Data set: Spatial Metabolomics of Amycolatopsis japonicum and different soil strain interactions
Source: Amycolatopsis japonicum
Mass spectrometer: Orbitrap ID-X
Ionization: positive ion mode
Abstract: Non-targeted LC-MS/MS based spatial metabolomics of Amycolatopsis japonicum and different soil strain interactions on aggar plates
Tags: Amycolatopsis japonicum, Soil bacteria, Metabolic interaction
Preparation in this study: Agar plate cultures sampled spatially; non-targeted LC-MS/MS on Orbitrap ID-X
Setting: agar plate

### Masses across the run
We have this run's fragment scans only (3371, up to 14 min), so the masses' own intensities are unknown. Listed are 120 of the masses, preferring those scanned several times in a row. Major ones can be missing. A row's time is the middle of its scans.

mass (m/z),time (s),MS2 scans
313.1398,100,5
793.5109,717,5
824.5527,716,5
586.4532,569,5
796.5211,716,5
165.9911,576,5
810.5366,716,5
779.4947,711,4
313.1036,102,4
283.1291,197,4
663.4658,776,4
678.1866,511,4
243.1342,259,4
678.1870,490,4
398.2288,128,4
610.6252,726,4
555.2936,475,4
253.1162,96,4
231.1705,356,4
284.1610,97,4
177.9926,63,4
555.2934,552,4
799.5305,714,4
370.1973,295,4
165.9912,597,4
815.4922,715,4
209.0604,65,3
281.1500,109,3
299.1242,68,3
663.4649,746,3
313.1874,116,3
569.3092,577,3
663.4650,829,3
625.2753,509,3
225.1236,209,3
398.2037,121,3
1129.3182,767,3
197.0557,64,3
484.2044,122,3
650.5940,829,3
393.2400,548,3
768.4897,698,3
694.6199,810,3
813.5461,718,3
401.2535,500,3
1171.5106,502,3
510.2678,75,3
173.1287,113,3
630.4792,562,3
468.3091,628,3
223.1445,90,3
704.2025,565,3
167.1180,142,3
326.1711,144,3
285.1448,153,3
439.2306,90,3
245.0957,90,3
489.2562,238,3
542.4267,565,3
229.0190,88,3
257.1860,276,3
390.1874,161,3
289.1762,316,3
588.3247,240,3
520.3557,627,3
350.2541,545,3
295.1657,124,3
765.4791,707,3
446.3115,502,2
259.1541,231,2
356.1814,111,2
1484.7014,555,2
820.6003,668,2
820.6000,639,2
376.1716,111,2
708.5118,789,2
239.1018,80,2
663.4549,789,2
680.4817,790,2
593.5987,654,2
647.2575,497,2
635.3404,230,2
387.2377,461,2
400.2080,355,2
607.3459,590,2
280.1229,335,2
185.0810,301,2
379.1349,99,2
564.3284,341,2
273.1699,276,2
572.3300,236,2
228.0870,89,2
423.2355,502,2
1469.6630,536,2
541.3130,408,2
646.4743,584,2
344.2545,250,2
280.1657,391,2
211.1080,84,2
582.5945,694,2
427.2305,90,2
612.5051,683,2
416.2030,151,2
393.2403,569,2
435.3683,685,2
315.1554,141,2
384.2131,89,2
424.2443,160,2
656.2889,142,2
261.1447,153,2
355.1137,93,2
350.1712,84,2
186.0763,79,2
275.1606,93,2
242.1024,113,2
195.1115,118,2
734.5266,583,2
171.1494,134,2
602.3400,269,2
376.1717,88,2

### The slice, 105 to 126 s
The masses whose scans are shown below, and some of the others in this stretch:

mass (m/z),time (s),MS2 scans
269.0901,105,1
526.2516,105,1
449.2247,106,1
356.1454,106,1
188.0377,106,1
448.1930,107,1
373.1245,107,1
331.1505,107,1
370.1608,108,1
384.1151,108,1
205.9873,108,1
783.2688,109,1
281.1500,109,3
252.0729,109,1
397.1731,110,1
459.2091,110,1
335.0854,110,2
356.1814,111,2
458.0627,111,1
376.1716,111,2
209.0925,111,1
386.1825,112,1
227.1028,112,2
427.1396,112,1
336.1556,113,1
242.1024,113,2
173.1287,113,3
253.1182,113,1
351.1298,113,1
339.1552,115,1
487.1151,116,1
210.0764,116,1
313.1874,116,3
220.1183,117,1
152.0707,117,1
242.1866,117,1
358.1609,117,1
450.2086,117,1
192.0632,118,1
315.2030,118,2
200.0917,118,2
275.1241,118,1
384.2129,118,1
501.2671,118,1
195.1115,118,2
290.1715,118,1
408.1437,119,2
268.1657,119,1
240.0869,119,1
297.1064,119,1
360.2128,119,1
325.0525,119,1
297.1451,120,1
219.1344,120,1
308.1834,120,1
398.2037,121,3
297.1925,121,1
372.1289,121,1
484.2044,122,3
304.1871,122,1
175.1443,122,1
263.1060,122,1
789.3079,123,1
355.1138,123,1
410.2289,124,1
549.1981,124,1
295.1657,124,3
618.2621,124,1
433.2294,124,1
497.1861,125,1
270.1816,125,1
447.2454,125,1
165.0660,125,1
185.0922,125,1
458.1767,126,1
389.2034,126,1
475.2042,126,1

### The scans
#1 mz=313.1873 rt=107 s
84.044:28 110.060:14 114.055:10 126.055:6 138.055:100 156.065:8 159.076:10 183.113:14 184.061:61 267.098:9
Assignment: Ion C14H25N4O4+, likely [M+H]+ of C14H24N4O4; structure open. (p = 0.80).
Peak formulas, by exact mass:
- 184.061 = C8H10NO4+
- 183.113 = C9H15N2O2+
- 159.076 = C6H11N2O3+
- 156.065 = C7H10NO3+
- 138.055 = C7H8NO2+
- 126.055 = C6H8NO2+
- 114.055 = C5H8NO2+
- 110.060 = C6H8NO+
- 84.044 = C4H6NO+
Candidates for C14H24N4O4 [M+H]+, with the chance of each:
- 0.06 CCC(C)OC1C=C(C(=O)O)CC(N=C(N)N)C1NC(C)=O
- 0.04 CCCCOC1C=C(C(=O)O)CC(N=C(N)N)C1NC(C)=O
- 0.04 CCCOC1C=C(C(=O)O)CC(NC(N)=NC)C1NC(C)=O
- 0.86 something else

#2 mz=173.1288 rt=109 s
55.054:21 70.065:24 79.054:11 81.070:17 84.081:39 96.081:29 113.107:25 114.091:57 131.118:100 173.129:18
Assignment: Ion C8H17N2O2+, likely [M+H]+ of C8H16N2O2; structure open. (p = 0.96).
Peak formulas, by exact mass:
- 173.129 = precursor
- 131.118 = C6H15N2O+ (C2H2O lost)
- 114.091 = C6H12NO+ (C2H5NO lost)
- 113.107 = C6H13N2+ (C2H4O2 lost)
- 96.081 = C6H10N+ (C2H7NO2 lost)
- 84.081 = C5H10N+ (C3H7NO2 lost)
- 81.070 = C6H9+ (C2H8N2O2 lost)
- 79.054 = C6H7+
- 70.065 = C4H8N+
- 55.054 = C4H7+

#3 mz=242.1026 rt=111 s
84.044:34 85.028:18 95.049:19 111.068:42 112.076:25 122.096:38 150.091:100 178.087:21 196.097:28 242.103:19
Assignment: Ion formula C11H16NO5+; adduct and structure open. (p = 0.99). Likely class: Carboxylic acids and derivatives.
Peak formulas, by exact mass:
- 242.103 = precursor
- 196.097 = C10H14NO3+ (CH2O2 lost)
- 178.087 = C10H12NO2+ (CH2O2 + H2O lost)
- 150.091 = C9H12NO+ (C2H4O4 lost)
- 122.096 = C8H12N+
- 112.076 = C6H10NO+
- 95.049 = C6H7O+
- 85.028 = C4H5O2+
- 84.044 = C4H6NO+

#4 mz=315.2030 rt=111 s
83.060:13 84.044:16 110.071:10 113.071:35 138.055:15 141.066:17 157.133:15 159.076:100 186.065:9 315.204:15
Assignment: Ion formula C14H27N4O4+; adduct and structure open. (p = 0.96). Likely class: Carboxylic acids and derivatives.
Peak formulas, by exact mass:
- 315.204 = precursor
- 159.076 = C6H11N2O3+
- 157.133 = C8H17N2O+
- 141.066 = C6H9N2O2+
- 138.055 = C7H8NO2+
- 113.071 = C5H9N2O+
- 110.071 = C5H8N3+
- 84.044 = C4H6NO+
- 83.060 = C4H7N2+

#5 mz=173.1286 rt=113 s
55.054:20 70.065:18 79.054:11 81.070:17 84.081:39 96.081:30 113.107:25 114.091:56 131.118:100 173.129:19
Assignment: Ion C8H17N2O2+, likely [M+H]+ of C8H16N2O2; structure open. (p = 0.96).
Peak formulas, by exact mass:
- 173.129 = precursor
- 131.118 = C6H15N2O+ (C2H2O lost)
- 114.091 = C6H12NO+ (C2H5NO lost)
- 113.107 = C6H13N2+ (C2H4O2 lost)
- 96.081 = C6H10N+ (C2H7NO2 lost)
- 84.081 = C5H10N+ (C3H7NO2 lost)
- 81.070 = C6H9+ (C2H8N2O2 lost)
- 79.054 = C6H7+
- 70.065 = C4H8N+
- 55.054 = C4H7+

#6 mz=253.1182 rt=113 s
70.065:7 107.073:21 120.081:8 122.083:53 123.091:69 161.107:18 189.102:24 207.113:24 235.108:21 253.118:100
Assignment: Ion formula C12H17N2O4+; adduct and structure open. (p = 0.99). Likely class: Carboxylic acids and derivatives.
Peak formulas, by exact mass:
- 253.118 = precursor
- 235.108 = C12H15N2O3+ (H2O lost)
- 207.113 = C11H15N2O2+ (CH2O2 lost)
- 189.102 = C11H13N2O+ (CH2O2 + H2O lost)
- 161.107 = C10H13N2+ (C2H4O4 lost)
- 123.091 = C7H11N2+
- 122.083 = C7H10N2+•
- 120.081 = C8H10N+
- 107.073 = C7H9N+•
- 70.065 = C4H8N+

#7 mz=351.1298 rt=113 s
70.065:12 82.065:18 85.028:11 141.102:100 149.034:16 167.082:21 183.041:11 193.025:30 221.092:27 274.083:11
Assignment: Ion C15H19N4O6+, likely [M+H]+ of C15H18N4O6; structure open. (p = 0.72).
Peak formulas, by exact mass:
- 221.092 = C11H13N2O3+
- 193.025 = C8H5N2O4+
- 183.041 = C7H7N2O4+
- 167.082 = C8H11N2O2+
- 149.034 = C7H5N2O2+
- 141.102 = C7H13N2O+
- 85.028 = C4H5O2+
- 82.065 = C5H8N+
- 70.065 = C4H8N+

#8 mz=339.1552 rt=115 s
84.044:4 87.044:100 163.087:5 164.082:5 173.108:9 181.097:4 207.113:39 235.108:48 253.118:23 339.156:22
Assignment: Formula candidates: C16H23N2O6+, score 0.60. The first would be C16H22N2O6 as [M+H]+. Assuming C16H23N2O6+: peaks explained: 253.118 C12H17N2O4+, 235.108 C12H15N2O3+, 207.113 C11H15N2O2+, 181.097 C9H13N2O2+, 173.108 C11H13N2+, 163.087 C9H11N2O+, 87.044 C4H7O2+, 84.044 C4H6NO+. Losses from the precursor: C5H8O4 to 207.113.

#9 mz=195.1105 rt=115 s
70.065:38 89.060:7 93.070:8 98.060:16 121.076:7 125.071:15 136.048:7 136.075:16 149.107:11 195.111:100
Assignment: Ion C8H16N2NaO2+, likely [M+Na]+ of C8H16N2O2; structure open. This ion alone may not settle the call. (p = 0.89).
Peak formulas, by exact mass:
- 195.111 = precursor
- 136.075 = C8H10NO+
- 125.071 = C6H9N2O+
- 121.076 = C7H9N2+
- 98.060 = C5H8NO+ (C3H8NNaO lost)
- 93.070 = C7H9+
- 70.065 = C4H8N+

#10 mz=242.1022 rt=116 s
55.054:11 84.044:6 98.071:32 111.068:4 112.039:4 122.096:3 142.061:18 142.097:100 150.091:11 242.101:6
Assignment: Ion formula C11H16NO5+; adduct and structure open. This scan alone may not settle the call. Some main peaks are unassigned, so the spectrum may be mixed.

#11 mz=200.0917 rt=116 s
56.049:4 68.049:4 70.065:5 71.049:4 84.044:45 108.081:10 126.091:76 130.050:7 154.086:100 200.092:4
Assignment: Ion formula C9H14NO4+; adduct and structure open. (p = 0.99). Likely class: Carboxylic acids and derivatives.
Peak formulas, by exact mass:
- 200.092 = precursor
- 154.086 = C8H12NO2+ (CH2O2 lost)
- 130.050 = C5H8NO3+ (C4H6O lost)
- 126.091 = C7H12NO+ (C2H2O3 lost)
- 108.081 = C7H10N+ (C2H4O4 lost)
- 84.044 = C4H6NO+
- 71.049 = C4H7O+
- 70.065 = C4H8N+
- 56.049 = C3H6N+

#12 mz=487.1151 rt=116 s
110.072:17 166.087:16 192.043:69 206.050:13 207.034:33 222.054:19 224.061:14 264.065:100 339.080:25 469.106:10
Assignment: No confident match or formula.

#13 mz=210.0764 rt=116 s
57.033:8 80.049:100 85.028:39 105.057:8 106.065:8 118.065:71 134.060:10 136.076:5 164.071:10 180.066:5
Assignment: Ion formula C10H12NO4+; adduct and structure open. (p = 1.00).
Peak formulas, by exact mass:
- 180.066 = C9H10NO3+ (CH2O lost)
- 164.071 = C9H10NO2+ (CH2O2 lost)
- 136.076 = C8H10NO+ (C2H2O3 lost)
- 134.060 = C8H8NO+ (C2H4O3 lost)
- 118.065 = C8H8N+ (C2H4O4 lost)
- 106.065 = C7H8N+
- 85.028 = C4H5O2+
- 80.049 = C5H6N+
- 57.033 = C3H5O+

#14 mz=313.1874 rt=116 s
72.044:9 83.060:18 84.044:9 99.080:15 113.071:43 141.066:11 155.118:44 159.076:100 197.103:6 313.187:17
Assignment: Ion C14H25N4O4+, likely [M+H]+ of C14H24N4O4; structure open. (p = 0.75). Likely class: Carboxylic acids and derivatives.
Peak formulas, by exact mass:
- 313.187 = precursor
- 197.103 = C8H13N4O2+
- 159.076 = C6H11N2O3+
- 155.118 = C8H15N2O+
- 141.066 = C6H9N2O2+
- 113.071 = C5H9N2O+
- 99.080 = C6H11O+
- 84.044 = C4H6NO+
- 83.060 = C4H7N2+
- 72.044 = C3H6NO+

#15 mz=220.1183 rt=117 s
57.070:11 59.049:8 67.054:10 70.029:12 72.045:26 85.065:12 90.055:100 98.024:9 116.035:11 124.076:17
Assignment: Neutral formula C9H17NO5 ([M+H]+); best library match pantothenic acid, SMILES CC(C)(CO)C(O)C(=O)NCCC(=O)O. Belongs to Organooxygen compounds.
Peak formulas, by exact mass:
- 124.076 = C7H10NO+
- 116.035 = C4H6NO3+ (piece *C(=O)NCCC(=O)O)
- 98.024 = C4H4NO2+
- 90.055 = C3H8NO2+
- 85.065 = C5H9O+
- 72.045 = C3H6NO+
- 70.029 = C3H4NO+
- 67.054 = C5H7+
- 59.049 = C3H7O+
- 57.070 = C4H9+

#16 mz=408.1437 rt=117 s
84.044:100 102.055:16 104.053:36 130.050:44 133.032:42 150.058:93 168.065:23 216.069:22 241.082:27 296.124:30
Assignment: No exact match. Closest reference: gamma-Glutamylmethionine, CSCCC(NC(=O)CCC(N)C(=O)O)C(=O)O ([M+H]+ 279.1009), shifted by +129.0426 (+C5H7NO3). Formula C15H25N3O8S, [M+H]+. The formula is firmer than the structure.
Peak formulas, by exact mass:
- 216.069 = C9H14NO3S+
- 168.065 = C8H10NO3+
- 150.058 = C5H12NO2S+
- 133.032 = C5H9O2S+
- 130.050 = C5H8NO3+
- 104.053 = C4H10NS+
- 102.055 = C4H8NO2+
- 84.044 = C4H6NO+

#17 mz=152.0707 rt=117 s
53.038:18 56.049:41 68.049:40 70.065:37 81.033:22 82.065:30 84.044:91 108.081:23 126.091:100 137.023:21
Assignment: Ion formula C8H10NO2+; adduct and structure open. (p = 0.96).
Peak formulas, by exact mass:
- 108.081 = C7H10N+ (CO2 lost)
- 84.044 = C4H6NO+ (C4H4O lost)
- 82.065 = C5H8N+ (C3H2O2 lost)
- 81.033 = C5H5O+ (C3H5NO lost)
- 70.065 = C4H8N+ (C4H2O2 lost)
- 68.049 = C4H6N+ (C4H4O2 lost)
- 56.049 = C3H6N+ (C5H4O2 lost)
- 53.038 = C4H5+ (C4H5NO2 lost)

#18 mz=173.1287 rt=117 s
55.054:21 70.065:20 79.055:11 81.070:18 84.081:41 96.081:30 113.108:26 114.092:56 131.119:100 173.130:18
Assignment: Ion C8H17N2O2+, likely [M+H]+ of C8H16N2O2; structure open. (p = 0.96).
Peak formulas, by exact mass:
- 173.130 = precursor
- 131.119 = C6H15N2O+ (C2H2O lost)
- 114.092 = C6H12NO+ (C2H5NO lost)
- 113.108 = C6H13N2+ (C2H4O2 lost)
- 96.081 = C6H10N+ (C2H7NO2 lost)
- 84.081 = C5H10N+ (C3H7NO2 lost)
- 81.070 = C6H9+ (C2H8N2O2 lost)
- 79.055 = C6H7+
- 70.065 = C4H8N+
- 55.054 = C4H7+

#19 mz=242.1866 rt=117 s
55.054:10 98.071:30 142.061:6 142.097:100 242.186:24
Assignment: Ion formula probably C12H24N3O2+. (p = 0.54).
Peak formulas, by exact mass:
- 242.186 = precursor
- 142.097 = C6H12N3O+
- 142.061 = C5H8N3O2+
- 98.071 = C4H8N3+
- 55.054 = C4H7+

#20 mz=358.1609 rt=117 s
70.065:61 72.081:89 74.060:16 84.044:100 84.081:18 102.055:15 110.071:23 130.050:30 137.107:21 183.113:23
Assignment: Ion formula C15H24N3O7+; adduct and structure open. (p = 0.99). Likely class: Carboxylic acids and derivatives.
Peak formulas, by exact mass:
- 183.113 = C9H15N2O2+
- 137.107 = C8H13N2+
- 130.050 = C5H8NO3+
- 110.071 = C5H8N3+
- 102.055 = C4H8NO2+
- 84.081 = C5H10N+
- 84.044 = C4H6NO+
- 74.060 = C3H8NO+
- 72.081 = C4H10N+
- 70.065 = C4H8N+

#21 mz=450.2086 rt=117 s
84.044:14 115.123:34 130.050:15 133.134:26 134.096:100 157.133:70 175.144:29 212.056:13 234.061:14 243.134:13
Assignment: Formula candidates: C18H32N3O10+, score 0.66. The first would be C18H31N3O10 as [M+H]+. Assuming C18H32N3O10+: assigned ions: 243.134 C11H19N2O4+, 234.061 C8H12NO7+, 212.056 C9H10NO5+, 175.144 C8H19N2O2+, 157.133 C8H17N2O+, 134.096 C9H12N+, 133.134 C6H17N2O+, 130.050 C5H8NO3+, 115.123 C6H15N2+, 84.044 C4H6NO+.

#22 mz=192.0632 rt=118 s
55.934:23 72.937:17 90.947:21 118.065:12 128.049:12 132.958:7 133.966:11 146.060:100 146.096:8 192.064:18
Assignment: Ion C10H10NO3+, likely [M+H]+ of C10H9NO3; structure open. (p = 0.80).
Peak formulas, by exact mass:
- 192.064 = precursor
- 146.060 = C9H8NO+ (CH2O2 lost)
- 128.049 = C9H6N+ (CH2O2 + H2O lost)
- 118.065 = C8H8N+ (C2H2O3 lost)

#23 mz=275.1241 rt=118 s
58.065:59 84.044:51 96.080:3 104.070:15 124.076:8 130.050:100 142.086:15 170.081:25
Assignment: Ion C11H19N2O6+, likely [M+H]+ of C11H18N2O6; structure open. (p = 0.99). Likely class: Carboxylic acids and derivatives.
Peak formulas, by exact mass:
- 170.081 = C8H12NO3+
- 142.086 = C7H12NO2+
- 130.050 = C5H8NO3+
- 124.076 = C7H10NO+
- 104.070 = C4H10NO2+
- 84.044 = C4H6NO+
- 58.065 = C3H8N+
Candidates for C11H18N2O6 [M+H]+, with the chance of each:
- 0.22 CCC(NC(=O)CCC(NC(C)=O)C(=O)O)C(=O)O (in silico)
- 0.78 something else

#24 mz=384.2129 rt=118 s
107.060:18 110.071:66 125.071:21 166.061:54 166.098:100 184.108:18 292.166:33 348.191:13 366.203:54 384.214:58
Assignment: Ion formula C18H30N3O6+; adduct and structure open. (p = 0.98).
Peak formulas, by exact mass:
- 384.214 = precursor
- 366.203 = C18H28N3O5+ (H2O lost)
- 348.191 = C18H26N3O4+ (2 H2O lost)
- 184.108 = C8H14N3O2+
- 166.098 = C8H12N3O+
- 166.061 = C7H8N3O2+
- 125.071 = C6H9N2O+
- 110.071 = C5H8N3+
- 107.060 = C6H7N2+

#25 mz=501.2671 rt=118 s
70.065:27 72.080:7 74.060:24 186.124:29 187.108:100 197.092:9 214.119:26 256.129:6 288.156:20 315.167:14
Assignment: Ion formula probably C21H37N6O8+. (p = 0.84).
Peak formulas, by exact mass:
- 315.167 = C15H25NO6+•
- 256.129 = C11H18N3O4+
- 214.119 = C9H16N3O3+
- 197.092 = C9H13N2O3+
- 187.108 = C8H15N2O3+
- 186.124 = C8H16N3O2+
- 74.060 = C3H8NO+
- 72.080 = C4H10N+
- 70.065 = C4H8N+

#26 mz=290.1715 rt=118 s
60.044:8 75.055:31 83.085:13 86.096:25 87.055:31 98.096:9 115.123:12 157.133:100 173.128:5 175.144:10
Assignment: Ion formula probably C12H24N3O5+. (p = 0.66).
Peak formulas, by exact mass:
- 175.144 = C8H19N2O2+
- 173.128 = C8H17N2O2+
- 157.133 = C8H17N2O+
- 115.123 = C6H15N2+
- 98.096 = C6H12N+
- 87.055 = C3H7N2O+
- 86.096 = C5H12N+
- 83.085 = C6H11+
- 75.055 = C2H7N2O+
- 60.044 = C2H6NO+

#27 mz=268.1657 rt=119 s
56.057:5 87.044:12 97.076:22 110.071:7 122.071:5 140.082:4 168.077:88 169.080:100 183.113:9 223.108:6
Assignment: Small ions: 168.077 C7H10N3O2+, 110.071 C5H8N3+, 97.076 C5H9N2+, 87.044 C4H7O2+.

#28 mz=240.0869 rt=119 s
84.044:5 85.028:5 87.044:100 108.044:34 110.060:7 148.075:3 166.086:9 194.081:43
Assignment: Ion formula C11H14NO5+; adduct and structure open. (p = 1.00).
Peak formulas, by exact mass:
- 194.081 = C10H12NO3+ (CH2O2 lost)
- 166.086 = C9H12NO2+ (C2H2O3 lost)
- 110.060 = C6H8NO+
- 108.044 = C6H6NO+
- 87.044 = C4H7O2+
- 85.028 = C4H5O2+
- 84.044 = C4H6NO+

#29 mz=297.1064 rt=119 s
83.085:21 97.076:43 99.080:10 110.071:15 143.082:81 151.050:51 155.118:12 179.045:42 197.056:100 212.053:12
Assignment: Appears at about the same time as scan 23, and together they fit one molecule, C11H18N2O6, as [M+H]+ there and [M+Na]+ here. That would make the ion C11H18N2NaO6+.
Peak formulas, by exact mass:
- 212.053 = C7H11NNaO5+ (C4H7NO lost)
- 197.056 = C8H9N2O4+
- 179.045 = C8H7N2O3+
- 155.118 = C8H15N2O+
- 151.050 = C7H7N2O2+
- 143.082 = C6H11N2O2+
- 97.076 = C5H9N2+
- 83.085 = C6H11+

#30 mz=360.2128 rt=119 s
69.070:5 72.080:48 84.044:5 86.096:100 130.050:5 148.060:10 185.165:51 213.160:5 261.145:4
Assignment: Ion C16H30N3O6+, likely [M+H]+ of C16H29N3O6; structure open. (p = 0.99). Likely class: Polypeptides.
Peak formulas, by exact mass:
- 213.160 = C11H21N2O2+
- 185.165 = C10H21N2O+
- 148.060 = C5H10NO4+
- 130.050 = C5H8NO3+
- 86.096 = C5H12N+
- 84.044 = C4H6NO+
- 72.080 = C4H10N+
- 69.070 = C5H9+
Candidates for C16H29N3O6 [M+H]+, with the chance of each:
- 0.48 Ile-Val-Glu, CCC(C)C(N)C(=O)NC(C(=O)NC(CCC(=O)O)C(=O)O)C(C)C
- 0.06 Leu-Val-Glu, CC(C)CC(N)C(=O)NC(C(=O)NC(CCC(=O)O)C(=O)O)C(C)C
- 0.04 Val-Ile-Glu, CCC(C)C(NC(=O)C(N)C(C)C)C(=O)NC(CCC(=O)O)C(=O)O
- 0.42 something else

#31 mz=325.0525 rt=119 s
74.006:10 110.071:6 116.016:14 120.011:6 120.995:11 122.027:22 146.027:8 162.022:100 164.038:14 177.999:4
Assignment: Ion C10H17N2O6S2+, likely [M+H]+ of C10H16N2O6S2; structure open. (p = 0.98). Likely class: Carboxylic acids and derivatives.
Peak formulas, by exact mass:
- 177.999 = C5H8NO2S2+
- 164.038 = C5H10NO3S+
- 162.022 = C5H8NO3S+
- 146.027 = C5H8NO2S+
- 122.027 = C3H8NO2S+
- 120.995 = C3H5O3S+
- 120.011 = C3H6NO2S+
- 116.016 = C4H6NOS+
- 74.006 = C2H4NS+
Candidates for C10H16N2O6S2 [M+H]+, with the chance of each:
- 0.15 N,N'-Diacetyl-L-cystine, CC(=O)NC(CSSCC(NC(C)=O)C(=O)O)C(=O)O
- 0.85 something else

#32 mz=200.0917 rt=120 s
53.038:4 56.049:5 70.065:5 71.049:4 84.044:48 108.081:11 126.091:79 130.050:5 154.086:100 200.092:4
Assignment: Ion formula C9H14NO4+; adduct and structure open. (p = 0.99). Likely class: Carboxylic acids and derivatives.
Peak formulas, by exact mass:
- 200.092 = precursor
- 154.086 = C8H12NO2+ (CH2O2 lost)
- 130.050 = C5H8NO3+ (C4H6O lost)
- 126.091 = C7H12NO+ (C2H2O3 lost)
- 108.081 = C7H10N+ (C2H4O4 lost)
- 84.044 = C4H6NO+
- 71.049 = C4H7O+
- 70.065 = C4H8N+
- 56.049 = C3H6N+

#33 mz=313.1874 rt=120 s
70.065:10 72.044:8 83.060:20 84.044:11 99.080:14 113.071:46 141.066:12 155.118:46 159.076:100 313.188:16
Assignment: Ion C14H25N4O4+, likely [M+H]+ of C14H24N4O4; structure open. (p = 0.74). Likely class: Carboxylic acids and derivatives.
Peak formulas, by exact mass:
- 313.188 = precursor
- 159.076 = C6H11N2O3+
- 155.118 = C8H15N2O+
- 141.066 = C6H9N2O2+
- 113.071 = C5H9N2O+
- 99.080 = C6H11O+
- 84.044 = C4H6NO+
- 83.060 = C4H7N2+
- 72.044 = C3H6NO+
- 70.065 = C4H8N+

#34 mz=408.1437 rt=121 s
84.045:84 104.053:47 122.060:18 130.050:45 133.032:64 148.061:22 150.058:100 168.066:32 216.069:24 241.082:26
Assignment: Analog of gamma-Glutamylmethionine (CSCCC(NC(=O)CCC(N)C(=O)O)C(=O)O); mass difference +129.0426, +C5H7NO3. So [M+H]+ of C15H25N3O8S. Likely change: a glutamyl residue added. The scaffold is a hypothesis.
Peak formulas, by exact mass:
- 216.069 = C9H14NO3S+
- 168.066 = C8H10NO3+
- 150.058 = C5H12NO2S+
- 133.032 = C5H9O2S+
- 130.050 = C5H8NO3+
- 122.060 = C7H8NO+
- 104.053 = C4H10NS+
- 84.045 = C4H6NO+

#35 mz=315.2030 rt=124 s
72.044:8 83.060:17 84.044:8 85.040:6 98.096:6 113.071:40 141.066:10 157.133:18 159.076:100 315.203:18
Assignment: Ion formula C14H27N4O4+; adduct and structure open. (p = 0.96). Likely class: Carboxylic acids and derivatives.
Peak formulas, by exact mass:
- 315.203 = precursor
- 159.076 = C6H11N2O3+
- 157.133 = C8H17N2O+
- 141.066 = C6H9N2O2+
- 113.071 = C5H9N2O+
- 98.096 = C6H12N+
- 85.040 = C3H5N2O+
- 84.044 = C4H6NO+
- 83.060 = C4H7N2+
- 72.044 = C3H6NO+

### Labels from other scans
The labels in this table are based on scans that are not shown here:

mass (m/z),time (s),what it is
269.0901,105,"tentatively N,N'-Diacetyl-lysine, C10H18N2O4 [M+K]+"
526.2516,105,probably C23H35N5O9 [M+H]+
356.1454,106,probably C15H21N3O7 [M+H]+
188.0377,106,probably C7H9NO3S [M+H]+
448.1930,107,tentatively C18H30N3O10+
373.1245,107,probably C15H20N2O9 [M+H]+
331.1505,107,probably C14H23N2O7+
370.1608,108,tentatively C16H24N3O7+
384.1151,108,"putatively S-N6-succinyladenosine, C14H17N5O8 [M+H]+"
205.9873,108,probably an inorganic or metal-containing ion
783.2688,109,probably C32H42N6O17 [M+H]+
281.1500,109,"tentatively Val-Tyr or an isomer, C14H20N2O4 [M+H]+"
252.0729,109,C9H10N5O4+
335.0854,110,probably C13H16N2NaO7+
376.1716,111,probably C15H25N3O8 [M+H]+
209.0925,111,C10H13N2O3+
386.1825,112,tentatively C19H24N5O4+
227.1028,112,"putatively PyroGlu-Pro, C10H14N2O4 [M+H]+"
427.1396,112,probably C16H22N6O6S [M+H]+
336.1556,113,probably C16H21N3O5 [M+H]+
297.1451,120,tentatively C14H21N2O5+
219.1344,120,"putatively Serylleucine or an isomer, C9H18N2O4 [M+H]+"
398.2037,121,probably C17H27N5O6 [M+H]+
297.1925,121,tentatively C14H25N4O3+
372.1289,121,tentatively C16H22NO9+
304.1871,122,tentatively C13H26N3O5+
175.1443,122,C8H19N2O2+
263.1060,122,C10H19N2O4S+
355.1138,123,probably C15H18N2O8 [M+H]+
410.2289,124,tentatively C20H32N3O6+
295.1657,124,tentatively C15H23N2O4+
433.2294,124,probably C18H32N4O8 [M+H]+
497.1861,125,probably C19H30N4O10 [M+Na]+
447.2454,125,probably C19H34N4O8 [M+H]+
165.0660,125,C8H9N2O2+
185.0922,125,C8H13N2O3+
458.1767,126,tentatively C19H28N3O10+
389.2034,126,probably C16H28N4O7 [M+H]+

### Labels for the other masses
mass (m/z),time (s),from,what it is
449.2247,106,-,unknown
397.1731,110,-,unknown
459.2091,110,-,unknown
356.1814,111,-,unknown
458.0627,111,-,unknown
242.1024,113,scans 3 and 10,C11H16NO5+
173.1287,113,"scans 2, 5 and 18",probably C8H16N2O2 [M+H]+
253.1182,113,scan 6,C12H17N2O4+
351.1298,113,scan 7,probably C15H18N4O6 [M+H]+
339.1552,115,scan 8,unknown
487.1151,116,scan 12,unknown
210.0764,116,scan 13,C10H12NO4+
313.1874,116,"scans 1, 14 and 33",probably C14H24N4O4 [M+H]+
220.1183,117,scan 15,"putatively pantothenic acid, C9H17NO5 [M+H]+"
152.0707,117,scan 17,C8H10NO2+
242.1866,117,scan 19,tentatively C12H24N3O2+
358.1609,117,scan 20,C15H24N3O7+
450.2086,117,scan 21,unknown
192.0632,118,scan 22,probably C10H9NO3 [M+H]+
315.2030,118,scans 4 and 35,C14H27N4O4+
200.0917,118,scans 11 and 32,C9H14NO4+
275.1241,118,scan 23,probably C11H18N2O6 [M+H]+
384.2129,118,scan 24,C18H30N3O6+
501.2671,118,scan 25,tentatively C21H37N6O8+
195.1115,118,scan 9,probably C8H16N2O2 [M+Na]+
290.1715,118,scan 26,tentatively C12H24N3O5+
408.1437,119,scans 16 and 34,probably C15H25N3O8S [M+H]+
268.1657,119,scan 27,unknown
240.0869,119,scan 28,C11H14NO5+
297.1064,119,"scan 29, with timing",probably [M+Na]+ of the molecule that gives 275.1241 (C11H18N2O6)
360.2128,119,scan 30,probably C16H29N3O6 [M+H]+
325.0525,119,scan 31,probably C10H16N2O6S2 [M+H]+
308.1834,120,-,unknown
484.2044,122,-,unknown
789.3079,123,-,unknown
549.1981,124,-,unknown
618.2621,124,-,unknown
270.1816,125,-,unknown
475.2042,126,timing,probably [M+H]+ of the molecule that gives 497.1861 (C19H30N4O10)

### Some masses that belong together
- At 118 s, 2 masses probably come from one molecule, C11H18N2O6: 275.1241 [M+H]+ and 297.1064 [M+Na]+.
- At 125 s, 2 masses probably come from one molecule, C19H30N4O10: 497.1861 [M+Na]+ and 475.2042 [M+H]+.